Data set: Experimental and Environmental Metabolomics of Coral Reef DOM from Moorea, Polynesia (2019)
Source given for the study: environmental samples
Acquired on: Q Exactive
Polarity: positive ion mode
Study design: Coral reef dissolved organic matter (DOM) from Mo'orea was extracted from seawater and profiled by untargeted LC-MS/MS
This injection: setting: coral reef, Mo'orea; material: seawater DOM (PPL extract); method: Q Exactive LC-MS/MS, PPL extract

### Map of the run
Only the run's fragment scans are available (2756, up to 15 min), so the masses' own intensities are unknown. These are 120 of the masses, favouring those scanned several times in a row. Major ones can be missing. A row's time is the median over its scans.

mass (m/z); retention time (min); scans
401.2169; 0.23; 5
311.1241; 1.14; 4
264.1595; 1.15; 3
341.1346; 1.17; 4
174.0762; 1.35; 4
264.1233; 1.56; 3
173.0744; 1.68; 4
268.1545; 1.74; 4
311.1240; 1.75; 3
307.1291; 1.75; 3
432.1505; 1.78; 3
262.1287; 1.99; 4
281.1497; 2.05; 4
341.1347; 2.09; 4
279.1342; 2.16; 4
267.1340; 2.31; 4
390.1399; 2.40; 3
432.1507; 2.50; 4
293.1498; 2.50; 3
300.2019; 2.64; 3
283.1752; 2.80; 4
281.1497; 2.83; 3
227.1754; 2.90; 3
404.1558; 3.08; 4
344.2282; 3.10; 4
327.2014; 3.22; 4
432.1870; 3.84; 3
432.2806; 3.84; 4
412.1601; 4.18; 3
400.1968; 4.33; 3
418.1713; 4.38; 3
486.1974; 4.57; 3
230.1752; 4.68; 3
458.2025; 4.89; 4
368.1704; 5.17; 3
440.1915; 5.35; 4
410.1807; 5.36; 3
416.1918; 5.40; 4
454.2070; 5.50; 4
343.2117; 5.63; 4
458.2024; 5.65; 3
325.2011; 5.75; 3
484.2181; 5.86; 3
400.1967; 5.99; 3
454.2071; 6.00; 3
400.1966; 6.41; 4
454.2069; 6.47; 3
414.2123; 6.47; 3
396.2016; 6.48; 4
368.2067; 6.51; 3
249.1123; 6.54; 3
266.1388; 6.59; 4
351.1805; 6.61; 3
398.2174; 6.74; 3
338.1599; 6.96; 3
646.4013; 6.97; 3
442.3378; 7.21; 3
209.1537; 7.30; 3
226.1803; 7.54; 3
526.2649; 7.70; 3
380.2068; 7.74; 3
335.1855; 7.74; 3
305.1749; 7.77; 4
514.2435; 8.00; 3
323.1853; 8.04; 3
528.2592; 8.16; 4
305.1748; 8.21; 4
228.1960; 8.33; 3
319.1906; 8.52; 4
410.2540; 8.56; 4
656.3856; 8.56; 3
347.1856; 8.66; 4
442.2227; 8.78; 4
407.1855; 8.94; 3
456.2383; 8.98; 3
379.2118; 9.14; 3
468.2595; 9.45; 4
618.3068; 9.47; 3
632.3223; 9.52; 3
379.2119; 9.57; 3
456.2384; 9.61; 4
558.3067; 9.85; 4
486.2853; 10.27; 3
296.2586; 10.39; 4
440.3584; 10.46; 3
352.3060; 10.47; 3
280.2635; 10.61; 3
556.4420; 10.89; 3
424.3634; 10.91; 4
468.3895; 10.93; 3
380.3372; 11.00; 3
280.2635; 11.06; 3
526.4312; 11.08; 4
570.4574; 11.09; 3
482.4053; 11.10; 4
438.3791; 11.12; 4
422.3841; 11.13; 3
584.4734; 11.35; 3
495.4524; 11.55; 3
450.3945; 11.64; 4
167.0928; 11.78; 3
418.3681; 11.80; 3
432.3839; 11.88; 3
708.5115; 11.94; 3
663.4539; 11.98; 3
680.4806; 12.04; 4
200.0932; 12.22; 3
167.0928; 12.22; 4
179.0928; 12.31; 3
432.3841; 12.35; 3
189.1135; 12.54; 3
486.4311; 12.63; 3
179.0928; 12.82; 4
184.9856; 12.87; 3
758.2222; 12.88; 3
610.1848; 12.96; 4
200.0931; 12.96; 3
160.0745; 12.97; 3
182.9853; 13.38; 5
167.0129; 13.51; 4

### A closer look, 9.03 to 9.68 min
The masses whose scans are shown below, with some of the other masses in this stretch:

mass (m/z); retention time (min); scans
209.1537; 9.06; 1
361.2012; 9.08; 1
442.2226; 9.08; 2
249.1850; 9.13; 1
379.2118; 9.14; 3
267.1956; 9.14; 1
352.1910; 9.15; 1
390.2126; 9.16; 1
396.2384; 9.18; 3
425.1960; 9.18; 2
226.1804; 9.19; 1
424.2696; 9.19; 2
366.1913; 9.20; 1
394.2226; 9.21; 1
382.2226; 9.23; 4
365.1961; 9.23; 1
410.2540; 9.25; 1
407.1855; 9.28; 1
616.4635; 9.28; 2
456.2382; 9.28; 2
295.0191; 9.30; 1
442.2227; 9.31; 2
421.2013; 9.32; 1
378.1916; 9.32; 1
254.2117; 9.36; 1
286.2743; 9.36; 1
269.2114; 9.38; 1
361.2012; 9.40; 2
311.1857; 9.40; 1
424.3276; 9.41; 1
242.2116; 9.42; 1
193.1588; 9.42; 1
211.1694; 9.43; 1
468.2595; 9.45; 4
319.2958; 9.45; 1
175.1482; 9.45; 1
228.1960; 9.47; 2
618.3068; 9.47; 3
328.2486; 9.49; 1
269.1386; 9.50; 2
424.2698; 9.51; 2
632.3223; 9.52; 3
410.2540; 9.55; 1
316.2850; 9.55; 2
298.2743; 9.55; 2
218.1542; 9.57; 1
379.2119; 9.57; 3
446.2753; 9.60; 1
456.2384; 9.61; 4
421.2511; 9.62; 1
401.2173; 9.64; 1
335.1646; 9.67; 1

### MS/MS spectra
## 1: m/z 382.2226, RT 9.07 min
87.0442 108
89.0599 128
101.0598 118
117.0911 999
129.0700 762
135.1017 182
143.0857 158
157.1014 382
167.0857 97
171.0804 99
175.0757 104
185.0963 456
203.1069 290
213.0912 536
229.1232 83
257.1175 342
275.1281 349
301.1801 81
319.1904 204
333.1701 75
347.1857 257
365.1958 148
C20H32NO6+; most likely C20H28O6 as [M+NH4]+. No structure assigned. Estimated probability 0.95.
Peaks:
  365.1958: C20H29O6+ (NH3 lost)
  347.1857: C20H27O5+ (H2O + NH3 lost)
  333.1701: C19H25O5+
  319.1904: C19H27O4+ (CH5NO2 lost)
  301.1801: C19H25O3+
  203.1069: C13H15O2+ (C7H17NO4 lost)
  185.0963: C13H13O+
  175.0757: C11H11O2+
  171.0804: C12H11O+
  167.0857: C13H11+
  157.1014: C12H13+
  143.0857: C11H11+
  135.1017: C6H15O3+
  129.0700: C10H9+
  117.0911: C6H13O2+
  101.0598: C5H9O2+
  89.0599: C4H9O2+
  87.0442: C4H7O2+

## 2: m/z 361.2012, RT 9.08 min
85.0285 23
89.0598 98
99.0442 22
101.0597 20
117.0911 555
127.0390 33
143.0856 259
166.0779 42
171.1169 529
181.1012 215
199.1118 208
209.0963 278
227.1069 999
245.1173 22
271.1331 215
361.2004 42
Ion formula C21H29O5+; adduct and structure open. Estimated probability 1.00.
Peaks:
  361.2004: C21H29O5+ (precursor)
  271.1331: C17H19O3+ (C4H10O2 lost)
  227.1069: C15H15O2+ (C6H14O3 lost)
  199.1118: C14H15O+ (C7H14O4 lost)
  181.1012: C14H13+ (C7H16O5 lost)
  171.1169: C13H15+ (C8H14O5 lost)
  143.0856: C11H11+
  117.0911: C6H13O2+

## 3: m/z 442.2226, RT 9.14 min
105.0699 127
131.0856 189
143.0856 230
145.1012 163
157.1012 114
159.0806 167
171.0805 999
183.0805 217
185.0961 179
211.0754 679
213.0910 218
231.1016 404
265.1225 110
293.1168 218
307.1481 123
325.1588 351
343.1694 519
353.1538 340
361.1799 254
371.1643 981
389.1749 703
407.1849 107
Ion formula C25H32NO6+; adduct and structure open. Estimated probability 0.98.
Peaks:
  407.1849: C25H27O5+ (H2O + NH3 lost)
  389.1749: C25H25O4+ (2 H2O + NH3 lost)
  371.1643: C25H23O3+
  361.1799: C24H25O3+
  353.1538: C25H21O2+
  343.1694: C24H23O2+
  325.1588: C24H21O+
  307.1481: C24H19+
  293.1168: C19H17O3+ (C6H15NO3 lost)
  265.1225: C18H17O2+ (C7H15NO4 lost)
  231.1016: C14H15O3+
  213.0910: C14H13O2+
  211.0754: C14H11O2+
  185.0961: C13H13O+
  183.0805: C13H11O+
  171.0805: C12H11O+
  159.0806: C11H11O+
  157.1012: C12H13+
  145.1012: C11H13+
  143.0856: C11H11+
  131.0856: C10H11+
  105.0699: C8H9+

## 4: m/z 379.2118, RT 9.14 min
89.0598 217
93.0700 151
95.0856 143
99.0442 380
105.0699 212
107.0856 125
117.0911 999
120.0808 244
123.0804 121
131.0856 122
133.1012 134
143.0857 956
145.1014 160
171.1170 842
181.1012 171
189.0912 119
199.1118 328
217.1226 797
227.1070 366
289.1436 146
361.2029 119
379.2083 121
Formula only (level 4): C21H30O6, [M+H]+.
Peaks:
  379.2083: C21H31O6+ (precursor)
  289.1436: C17H21O4+ (C4H10O2 lost)
  217.1226: C14H17O2+ (C7H14O4 lost)
  199.1118: C14H15O+ (C7H16O5 lost)
  189.0912: C12H13O2+ (C9H18O4 lost)
  181.1012: C14H13+
  171.1170: C13H15+
  145.1014: C11H13+
  143.0857: C11H11+
  133.1012: C10H13+
  131.0856: C10H11+
  123.0804: C8H11O+
  117.0911: C6H13O2+
  107.0856: C8H11+
  105.0699: C8H9+
  99.0442: C5H7O2+
  95.0856: C7H11+
  93.0700: C7H9+

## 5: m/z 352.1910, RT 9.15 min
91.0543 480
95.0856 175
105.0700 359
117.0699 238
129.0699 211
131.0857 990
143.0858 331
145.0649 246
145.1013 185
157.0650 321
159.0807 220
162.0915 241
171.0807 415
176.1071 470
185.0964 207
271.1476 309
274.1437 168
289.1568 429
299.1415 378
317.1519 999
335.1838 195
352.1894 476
Ion formula C22H26NO3+; adduct and structure open. Estimated probability 0.98.
Peaks:
  352.1894: C22H26NO3+ (precursor)
  274.1437: C16H20NO3+ (C6H6 lost)
  271.1476: C21H19+
  185.0964: C13H13O+ (C9H13NO2 lost)
  176.1071: C11H14NO+ (C11H12O2 lost)
  171.0807: C12H11O+ (C10H15NO2 lost)
  162.0915: C10H12NO+ (C12H14O2 lost)
  159.0807: C11H11O+ (C11H15NO2 lost)
  157.0650: C11H9O+ (C11H17NO2 lost)
  145.1013: C11H13+
  145.0649: C10H9O+
  143.0858: C11H11+
  131.0857: C10H11+
  129.0699: C10H9+
  117.0699: C9H9+
  105.0700: C8H9+
  95.0856: C7H11+
  91.0543: C7H7+

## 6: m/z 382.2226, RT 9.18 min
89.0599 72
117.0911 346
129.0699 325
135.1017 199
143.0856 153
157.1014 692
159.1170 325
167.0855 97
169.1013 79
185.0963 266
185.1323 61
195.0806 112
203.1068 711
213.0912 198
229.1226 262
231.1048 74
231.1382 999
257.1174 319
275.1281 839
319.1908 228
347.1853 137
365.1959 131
C20H32NO6+; most likely C20H28O6 as [M+NH4]+. No structure assigned. Estimated probability 0.96.
Peaks:
  365.1959: C20H29O6+ (NH3 lost)
  347.1853: C20H27O5+ (H2O + NH3 lost)
  319.1908: C19H27O4+ (CH5NO2 lost)
  231.1382: C15H19O2+ (C5H13NO4 lost)
  203.1068: C13H15O2+ (C7H17NO4 lost)
  195.0806: C14H11O+
  185.1323: C14H17+ (C6H15NO6 lost)
  185.0963: C13H13O+
  169.1013: C13H13+
  167.0855: C13H11+
  159.1170: C12H15+
  157.1014: C12H13+
  143.0856: C11H11+
  135.1017: C6H15O3+
  129.0699: C10H9+
  117.0911: C6H13O2+
  89.0599: C4H9O2+

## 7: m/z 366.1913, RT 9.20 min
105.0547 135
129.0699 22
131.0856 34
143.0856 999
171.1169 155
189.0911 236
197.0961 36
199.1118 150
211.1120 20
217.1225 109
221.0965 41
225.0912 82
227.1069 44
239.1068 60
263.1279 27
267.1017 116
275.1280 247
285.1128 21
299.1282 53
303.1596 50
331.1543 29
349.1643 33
C19H28NO6+; most likely C19H24O6 as [M+NH4]+. No structure assigned. Estimated probability 0.97. Likely class: Prenol lipids.
Peaks:
  303.1596: C18H23O4+ (CH5NO2 lost)
  299.1282: C18H19O4+
  275.1280: C16H19O4+ (C3H9NO2 lost)
  267.1017: C17H15O3+
  239.1068: C16H15O2+
  221.0965: C16H13O+
  217.1225: C14H17O2+ (C5H11NO4 lost)
  199.1118: C14H15O+ (C5H13NO5 lost)
  189.0911: C12H13O2+ (C7H15NO4 lost)
  171.1169: C13H15+ (C6H13NO6 lost)
  143.0856: C11H11+
  105.0547: C4H9O3+

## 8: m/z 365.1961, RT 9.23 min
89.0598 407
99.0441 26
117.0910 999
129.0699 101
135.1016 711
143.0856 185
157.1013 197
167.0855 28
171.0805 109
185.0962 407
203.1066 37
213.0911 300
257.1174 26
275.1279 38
C20H29O6+; most likely C20H28O6 as [M+H]+. No structure assigned. Estimated probability 0.86.
Peaks:
  185.0962: C13H13O+ (C7H16O5 lost)
  171.0805: C12H11O+ (C8H18O5 lost)
  157.1013: C12H13+
  143.0856: C11H11+
  135.1016: C6H15O3+
  129.0699: C10H9+
  117.0910: C6H13O2+
  89.0598: C4H9O2+

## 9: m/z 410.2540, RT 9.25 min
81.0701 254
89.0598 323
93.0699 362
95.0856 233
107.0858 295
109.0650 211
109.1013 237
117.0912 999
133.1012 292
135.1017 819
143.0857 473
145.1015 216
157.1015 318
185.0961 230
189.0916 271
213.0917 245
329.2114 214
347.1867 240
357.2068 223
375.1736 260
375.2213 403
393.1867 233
C22H36NO6+; most likely C22H32O6 as [M+NH4]+. No structure assigned. Estimated probability 0.97.
Peaks:
  357.2068: C22H29O4+ (2 H2O + NH3 lost)
  347.1867: C20H27O5+
  329.2114: C21H29O3+
  213.0917: C14H13O2+
  189.0916: C12H13O2+
  185.0961: C13H13O+
  157.1015: C12H13+
  145.1015: C11H13+
  143.0857: C11H11+
  135.1017: C6H15O3+
  133.1012: C10H13+
  117.0912: C6H13O2+
  109.1013: C8H13+
  109.0650: C7H9O+
  107.0858: C8H11+
  95.0856: C7H11+
  93.0699: C7H9+
  81.0701: C6H9+

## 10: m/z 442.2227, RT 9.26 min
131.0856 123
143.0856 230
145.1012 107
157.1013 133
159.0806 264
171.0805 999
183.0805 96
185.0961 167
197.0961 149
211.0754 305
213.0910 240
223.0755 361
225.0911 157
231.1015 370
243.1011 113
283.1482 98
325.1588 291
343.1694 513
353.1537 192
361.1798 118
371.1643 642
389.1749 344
Ion formula C25H32NO6+; adduct and structure open. Estimated probability 0.98.
Peaks:
  389.1749: C25H25O4+ (2 H2O + NH3 lost)
  371.1643: C25H23O3+
  361.1798: C24H25O3+
  353.1537: C25H21O2+
  343.1694: C24H23O2+
  325.1588: C24H21O+
  283.1482: C22H19+
  243.1011: C15H15O3+ (C10H17NO3 lost)
  231.1015: C14H15O3+
  225.0911: C15H13O2+
  223.0755: C15H11O2+
  213.0910: C14H13O2+
  211.0754: C14H11O2+
  197.0961: C14H13O+
  185.0961: C13H13O+
  183.0805: C13H11O+
  171.0805: C12H11O+
  159.0806: C11H11O+
  157.1013: C12H13+
  145.1012: C11H13+
  143.0856: C11H11+
  131.0856: C10H11+

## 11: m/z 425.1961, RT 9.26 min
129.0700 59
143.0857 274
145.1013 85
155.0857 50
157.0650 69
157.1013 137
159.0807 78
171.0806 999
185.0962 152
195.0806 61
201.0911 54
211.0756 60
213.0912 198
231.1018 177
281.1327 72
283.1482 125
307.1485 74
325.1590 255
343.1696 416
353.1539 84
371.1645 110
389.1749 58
Ion formula C25H29O6+; adduct and structure open. Estimated probability 0.99.
Peaks:
  389.1749: C25H25O4+ (2 H2O lost)
  371.1645: C25H23O3+ (3 H2O lost)
  353.1539: C25H21O2+
  343.1696: C24H23O2+
  325.1590: C24H21O+
  307.1485: C24H19+
  283.1482: C22H19+
  281.1327: C22H17+
  231.1018: C14H15O3+ (C11H14O3 lost)
  213.0912: C14H13O2+
  211.0756: C14H11O2+
  201.0911: C13H13O2+
  195.0806: C14H11O+
  185.0962: C13H13O+
  171.0806: C12H11O+
  159.0807: C11H11O+
  157.1013: C12H13+
  157.0650: C11H9O+
  155.0857: C12H11+
  145.1013: C11H13+
  143.0857: C11H11+
  129.0700: C10H9+

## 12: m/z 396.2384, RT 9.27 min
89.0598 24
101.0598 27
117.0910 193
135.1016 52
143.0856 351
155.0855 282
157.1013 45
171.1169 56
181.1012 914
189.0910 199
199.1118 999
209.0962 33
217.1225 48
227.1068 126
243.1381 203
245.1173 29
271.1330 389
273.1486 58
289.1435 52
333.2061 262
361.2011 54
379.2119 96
C21H34NO6+; most likely C21H30O6 as [M+NH4]+. No structure assigned. Estimated probability 0.96.
Peaks:
  379.2119: C21H31O6+ (NH3 lost)
  361.2011: C21H29O5+ (H2O + NH3 lost)
  333.2061: C20H29O4+ (CH5NO2 lost)
  217.1225: C14H17O2+ (C7H17NO4 lost)
  199.1118: C14H15O+
  189.0910: C12H13O2+
  181.1012: C14H13+
  171.1169: C13H15+
  157.1013: C12H13+
  155.0855: C12H11+
  143.0856: C11H11+
  135.1016: C6H15O3+
  117.0910: C6H13O2+

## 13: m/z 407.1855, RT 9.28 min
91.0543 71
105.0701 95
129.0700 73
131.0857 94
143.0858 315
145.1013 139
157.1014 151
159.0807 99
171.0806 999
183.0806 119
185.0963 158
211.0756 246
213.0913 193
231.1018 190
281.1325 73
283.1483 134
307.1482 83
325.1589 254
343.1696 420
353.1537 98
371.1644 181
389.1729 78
Ion formula C25H27O5+; adduct and structure open. Estimated probability 1.00.
Peaks:
  371.1644: C25H23O3+ (2 H2O lost)
  353.1537: C25H21O2+ (3 H2O lost)
  343.1696: C24H23O2+ (CH2O2 + H2O lost)
  325.1589: C24H21O+
  307.1482: C24H19+
  283.1483: C22H19+ (C3H8O5 lost)
  281.1325: C22H17+
  231.1018: C14H15O3+ (C11H12O2 lost)
  213.0913: C14H13O2+ (C11H14O3 lost)
  211.0756: C14H11O2+ (C11H16O3 lost)
  185.0963: C13H13O+
  183.0806: C13H11O+
  171.0806: C12H11O+
  159.0807: C11H11O+
  157.1014: C12H13+
  145.1013: C11H13+
  143.0858: C11H11+
  131.0857: C10H11+
  129.0700: C10H9+
  105.0701: C8H9+
  91.0543: C7H7+

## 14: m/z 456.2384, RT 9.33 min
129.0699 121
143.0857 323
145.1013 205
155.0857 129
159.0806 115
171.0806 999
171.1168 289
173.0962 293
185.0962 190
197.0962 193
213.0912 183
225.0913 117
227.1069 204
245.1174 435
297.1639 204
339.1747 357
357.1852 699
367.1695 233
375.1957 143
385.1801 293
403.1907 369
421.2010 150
Ion formula C26H34NO6+; adduct and structure open. Estimated probability 0.91.
Peaks:
  421.2010: C26H29O5+ (H2O + NH3 lost)
  403.1907: C26H27O4+ (2 H2O + NH3 lost)
  385.1801: C26H25O3+
  375.1957: C25H27O3+
  367.1695: C26H23O2+
  357.1852: C25H25O2+
  339.1747: C25H23O+
  297.1639: C23H21+
  245.1174: C15H17O3+
  227.1069: C15H15O2+
  225.0913: C15H13O2+
  213.0912: C14H13O2+
  197.0962: C14H13O+
  185.0962: C13H13O+
  173.0962: C12H13O+
  171.1168: C13H15+
  171.0806: C12H11O+
  159.0806: C11H11O+
  155.0857: C12H11+
  145.1013: C11H13+
  143.0857: C11H11+
  129.0699: C10H9+

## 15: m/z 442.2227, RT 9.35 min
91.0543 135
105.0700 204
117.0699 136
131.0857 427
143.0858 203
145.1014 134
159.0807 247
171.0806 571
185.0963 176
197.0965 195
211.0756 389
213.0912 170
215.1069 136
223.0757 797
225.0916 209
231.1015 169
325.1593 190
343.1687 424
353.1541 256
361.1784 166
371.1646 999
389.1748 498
Ion formula C25H32NO6+; adduct and structure open. Estimated probability 0.98.
Peaks:
  389.1748: C25H25O4+ (2 H2O + NH3 lost)
  371.1646: C25H23O3+
  353.1541: C25H21O2+
  343.1687: C24H23O2+
  325.1593: C24H21O+
  231.1015: C14H15O3+
  225.0916: C15H13O2+
  223.0757: C15H11O2+
  215.1069: C14H15O2+
  213.0912: C14H13O2+
  211.0756: C14H11O2+
  197.0965: C14H13O+
  185.0963: C13H13O+
  171.0806: C12H11O+
  159.0807: C11H11O+
  145.1014: C11H13+
  143.0858: C11H11+
  131.0857: C10H11+
  117.0699: C9H9+
  105.0700: C8H9+
  91.0543: C7H7+

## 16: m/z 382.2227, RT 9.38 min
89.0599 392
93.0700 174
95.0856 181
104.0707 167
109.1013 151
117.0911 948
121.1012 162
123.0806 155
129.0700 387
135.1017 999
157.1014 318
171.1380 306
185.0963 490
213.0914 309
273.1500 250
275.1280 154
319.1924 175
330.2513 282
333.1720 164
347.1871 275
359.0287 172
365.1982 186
C20H32NO6+; most likely C20H28O6 as [M+NH4]+. No structure assigned. Estimated probability 0.94.
Peaks:
  185.0963: C13H13O+
  171.1380: C10H19O2+
  157.1014: C12H13+
  135.1017: C6H15O3+
  129.0700: C10H9+
  123.0806: C8H11O+
  121.1012: C9H13+
  117.0911: C6H13O2+
  109.1013: C8H13+
  95.0856: C7H11+
  93.0700: C7H9+
  89.0599: C4H9O2+

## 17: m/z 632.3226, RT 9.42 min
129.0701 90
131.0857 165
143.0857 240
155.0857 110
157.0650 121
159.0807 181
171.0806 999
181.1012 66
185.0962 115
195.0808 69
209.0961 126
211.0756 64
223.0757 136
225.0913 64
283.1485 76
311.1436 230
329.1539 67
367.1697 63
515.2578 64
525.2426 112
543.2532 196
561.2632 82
C37H46NO8+; most likely C37H42O8 as [M+NH4]+. No structure assigned. Estimated probability 0.90.
Peaks:
  561.2632: C37H37O5+
  543.2532: C37H35O4+
  515.2578: C36H35O3+
  367.1697: C26H23O2+
  329.1539: C23H21O2+
  311.1436: C23H19O+
  283.1485: C22H19+
  225.0913: C15H13O2+
  223.0757: C15H11O2+
  211.0756: C14H11O2+
  209.0961: C15H13O+
  195.0808: C14H11O+
  185.0962: C13H13O+
  181.1012: C14H13+
  171.0806: C12H11O+
  159.0807: C11H11O+
  157.0650: C11H9O+
  155.0857: C12H11+
  143.0857: C11H11+
  131.0857: C10H11+
  129.0701: C10H9+

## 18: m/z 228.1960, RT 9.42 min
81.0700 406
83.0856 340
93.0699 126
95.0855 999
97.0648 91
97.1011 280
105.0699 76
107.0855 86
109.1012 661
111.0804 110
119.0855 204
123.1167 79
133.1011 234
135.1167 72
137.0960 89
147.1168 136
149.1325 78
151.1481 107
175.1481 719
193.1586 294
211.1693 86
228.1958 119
Ion formula C13H26NO2+; adduct and structure open. Estimated probability 1.00. Likely class: Fatty Acyls.
Peaks:
  228.1958: C13H26NO2+ (precursor)
  211.1693: C13H23O2+ (NH3 lost)
  193.1586: C13H21O+ (H2O + NH3 lost)
  175.1481: C13H19+ (2 H2O + NH3 lost)
  151.1481: C11H19+ (C2H7NO2 lost)
  149.1325: C11H17+
  147.1168: C11H15+
  135.1167: C10H15+
  133.1011: C10H13+
  123.1167: C9H15+ (C4H11NO2 lost)
  119.0855: C9H11+
  111.0804: C7H11O+ (C6H15NO lost)
  109.1012: C8H13+ (C5H13NO2 lost)
  107.0855: C8H11+
  105.0699: C8H9+
  97.1011: C7H13+ (C6H13NO2 lost)
  97.0648: C6H9O+ (C7H17NO lost)
  95.0855: C7H11+ (C6H15NO2 lost)
  93.0699: C7H9+
  83.0856: C6H11+ (C7H15NO2 lost)
  81.0700: C6H9+ (C7H17NO2 lost)

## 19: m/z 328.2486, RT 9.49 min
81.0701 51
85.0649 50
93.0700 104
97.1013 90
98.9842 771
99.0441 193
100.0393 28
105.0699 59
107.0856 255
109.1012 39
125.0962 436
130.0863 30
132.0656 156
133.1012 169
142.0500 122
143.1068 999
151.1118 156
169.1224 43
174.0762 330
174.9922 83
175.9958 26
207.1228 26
Ion formula C18H34NO4+; adduct and structure open. Estimated probability 0.98.
Peaks:
  174.0762: C7H12NO4+ (C11H22 lost)
  169.1224: C10H17O2+ (C8H17NO2 lost)
  151.1118: C10H15O+ (C8H19NO3 lost)
  143.1068: C8H15O2+ (C10H19NO2 lost)
  133.1012: C10H13+
  125.0962: C8H13O+
  107.0856: C8H11+
  105.0699: C8H9+
  99.0441: C5H7O2+
  97.1013: C7H13+
  93.0700: C7H9+
  85.0649: C5H9O+
  81.0701: C6H9+

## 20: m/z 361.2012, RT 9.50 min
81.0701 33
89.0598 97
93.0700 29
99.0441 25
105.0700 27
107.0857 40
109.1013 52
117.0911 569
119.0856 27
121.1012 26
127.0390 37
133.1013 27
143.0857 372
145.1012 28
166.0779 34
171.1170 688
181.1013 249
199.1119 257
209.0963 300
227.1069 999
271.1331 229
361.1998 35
Ion formula C21H29O5+; adduct and structure open. Estimated probability 1.00.
Peaks:
  361.1998: C21H29O5+ (precursor)
  271.1331: C17H19O3+ (C4H10O2 lost)
  227.1069: C15H15O2+ (C6H14O3 lost)
  199.1119: C14H15O+ (C7H14O4 lost)
  181.1013: C14H13+ (C7H16O5 lost)
  171.1170: C13H15+ (C8H14O5 lost)
  143.0857: C11H11+
  117.0911: C6H13O2+
  109.1013: C8H13+
  107.0857: C8H11+

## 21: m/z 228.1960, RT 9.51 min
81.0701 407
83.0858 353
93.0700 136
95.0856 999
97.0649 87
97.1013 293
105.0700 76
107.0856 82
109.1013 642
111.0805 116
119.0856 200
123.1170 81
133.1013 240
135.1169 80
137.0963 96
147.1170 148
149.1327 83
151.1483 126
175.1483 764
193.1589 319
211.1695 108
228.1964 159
Ion formula C13H26NO2+; adduct and structure open. Estimated probability 1.00. Likely class: Fatty Acyls.
Peaks:
  228.1964: C13H26NO2+ (precursor)
  211.1695: C13H23O2+ (NH3 lost)
  193.1589: C13H21O+ (H2O + NH3 lost)
  175.1483: C13H19+ (2 H2O + NH3 lost)
  151.1483: C11H19+ (C2H7NO2 lost)
  149.1327: C11H17+
  147.1170: C11H15+
  135.1169: C10H15+
  133.1013: C10H13+
  123.1170: C9H15+ (C4H11NO2 lost)
  119.0856: C9H11+
  111.0805: C7H11O+ (C6H15NO lost)
  109.1013: C8H13+ (C5H13NO2 lost)
  107.0856: C8H11+
  105.0700: C8H9+
  97.1013: C7H13+ (C6H13NO2 lost)
  97.0649: C6H9O+ (C7H17NO lost)
  95.0856: C7H11+ (C6H15NO2 lost)
  93.0700: C7H9+
  83.0858: C6H11+ (C7H15NO2 lost)
  81.0701: C6H9+ (C7H17NO2 lost)

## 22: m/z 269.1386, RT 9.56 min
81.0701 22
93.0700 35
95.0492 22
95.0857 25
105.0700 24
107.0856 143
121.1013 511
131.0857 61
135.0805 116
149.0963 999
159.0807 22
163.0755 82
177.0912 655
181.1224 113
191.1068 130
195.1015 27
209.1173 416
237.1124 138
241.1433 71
Ion formula C14H21O5+; adduct and structure open. Estimated probability 1.00.
Peaks:
  241.1433: C13H21O4+ (CO lost)
  237.1124: C13H17O4+ (CH4O lost)
  209.1173: C12H17O3+ (C2H4O2 lost)
  191.1068: C12H15O2+ (C2H6O3 lost)
  181.1224: C11H17O2+ (C3H4O3 lost)
  177.0912: C11H13O2+ (C3H8O3 lost)
  163.0755: C10H11O2+ (C4H10O3 lost)
  149.0963: C10H13O+ (C4H8O4 lost)
  135.0805: C9H11O+ (C5H10O4 lost)
  131.0857: C10H11+ (C4H10O5 lost)
  121.1013: C9H13+ (C5H8O5 lost)
  107.0856: C8H11+ (C6H10O5 lost)

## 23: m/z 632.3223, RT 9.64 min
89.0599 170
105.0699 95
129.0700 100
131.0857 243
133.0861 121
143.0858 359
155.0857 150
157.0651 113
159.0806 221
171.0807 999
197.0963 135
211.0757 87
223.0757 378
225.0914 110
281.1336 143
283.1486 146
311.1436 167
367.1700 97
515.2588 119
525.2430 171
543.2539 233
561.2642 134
C37H46NO8+; most likely C37H42O8 as [M+NH4]+. No structure assigned. Estimated probability 0.90.
Peaks:
  561.2642: C37H37O5+
  543.2539: C37H35O4+
  515.2588: C36H35O3+
  367.1700: C26H23O2+
  311.1436: C23H19O+
  283.1486: C22H19+
  281.1336: C22H17+
  225.0914: C15H13O2+
  223.0757: C15H11O2+
  211.0757: C14H11O2+
  197.0963: C14H13O+
  171.0807: C12H11O+
  159.0806: C11H11O+
  157.0651: C11H9O+
  155.0857: C12H11+
  143.0858: C11H11+
  131.0857: C10H11+
  129.0700: C10H9+
  105.0699: C8H9+

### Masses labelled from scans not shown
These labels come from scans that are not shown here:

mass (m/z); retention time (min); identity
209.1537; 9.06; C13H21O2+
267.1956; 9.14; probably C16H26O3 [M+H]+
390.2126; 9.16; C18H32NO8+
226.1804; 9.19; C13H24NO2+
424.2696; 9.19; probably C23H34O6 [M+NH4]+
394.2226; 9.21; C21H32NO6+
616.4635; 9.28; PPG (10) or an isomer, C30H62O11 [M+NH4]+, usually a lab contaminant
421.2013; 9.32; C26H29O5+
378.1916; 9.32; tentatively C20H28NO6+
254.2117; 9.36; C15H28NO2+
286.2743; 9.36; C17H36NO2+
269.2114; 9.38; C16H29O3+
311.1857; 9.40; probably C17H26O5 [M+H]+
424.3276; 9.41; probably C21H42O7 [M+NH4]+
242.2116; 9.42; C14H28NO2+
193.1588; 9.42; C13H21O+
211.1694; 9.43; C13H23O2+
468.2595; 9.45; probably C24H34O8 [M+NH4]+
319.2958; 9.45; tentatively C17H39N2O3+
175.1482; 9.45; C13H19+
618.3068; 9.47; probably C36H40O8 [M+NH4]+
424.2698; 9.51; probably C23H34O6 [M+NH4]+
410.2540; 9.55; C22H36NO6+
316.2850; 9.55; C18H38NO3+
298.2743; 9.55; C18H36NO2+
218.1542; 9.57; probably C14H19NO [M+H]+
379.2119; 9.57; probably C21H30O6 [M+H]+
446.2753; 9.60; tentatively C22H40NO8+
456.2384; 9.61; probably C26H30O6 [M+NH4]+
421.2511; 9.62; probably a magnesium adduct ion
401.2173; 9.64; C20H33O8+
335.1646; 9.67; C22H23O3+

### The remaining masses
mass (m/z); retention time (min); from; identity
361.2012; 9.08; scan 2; C21H29O5+
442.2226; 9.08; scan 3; C25H32NO6+
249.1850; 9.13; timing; probably [M+H-H2O]+ of the molecule that gives 267.1956 (C16H26O3)
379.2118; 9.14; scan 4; probably C21H30O6 [M+H]+
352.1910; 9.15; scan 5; C22H26NO3+
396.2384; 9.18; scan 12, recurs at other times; probably C21H30O6 [M+NH4]+ (perhaps background, or a peak's tail)
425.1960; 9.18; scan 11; C25H29O6+
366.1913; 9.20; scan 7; probably C19H24O6 [M+NH4]+
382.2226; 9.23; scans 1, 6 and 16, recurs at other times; probably C20H28O6 [M+NH4]+ (perhaps background, or a peak's tail)
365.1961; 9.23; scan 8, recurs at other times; probably C20H28O6 [M+H]+ (perhaps background, or a peak's tail)
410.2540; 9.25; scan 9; probably C22H32O6 [M+NH4]+
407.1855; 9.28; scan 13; C25H27O5+
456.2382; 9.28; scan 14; C26H34NO6+
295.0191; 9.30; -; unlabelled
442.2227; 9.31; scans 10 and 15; C25H32NO6+
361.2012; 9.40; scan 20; C21H29O5+
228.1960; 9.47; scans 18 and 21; C13H26NO2+
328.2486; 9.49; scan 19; C18H34NO4+
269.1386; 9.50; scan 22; C14H21O5+
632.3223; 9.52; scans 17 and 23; probably C37H42O8 [M+NH4]+

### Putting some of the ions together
- At 9.14 min, 2 masses probably come from one molecule, C16H26O3: 267.1956 [M+H]+ and 249.1850 [M+H-H2O]+.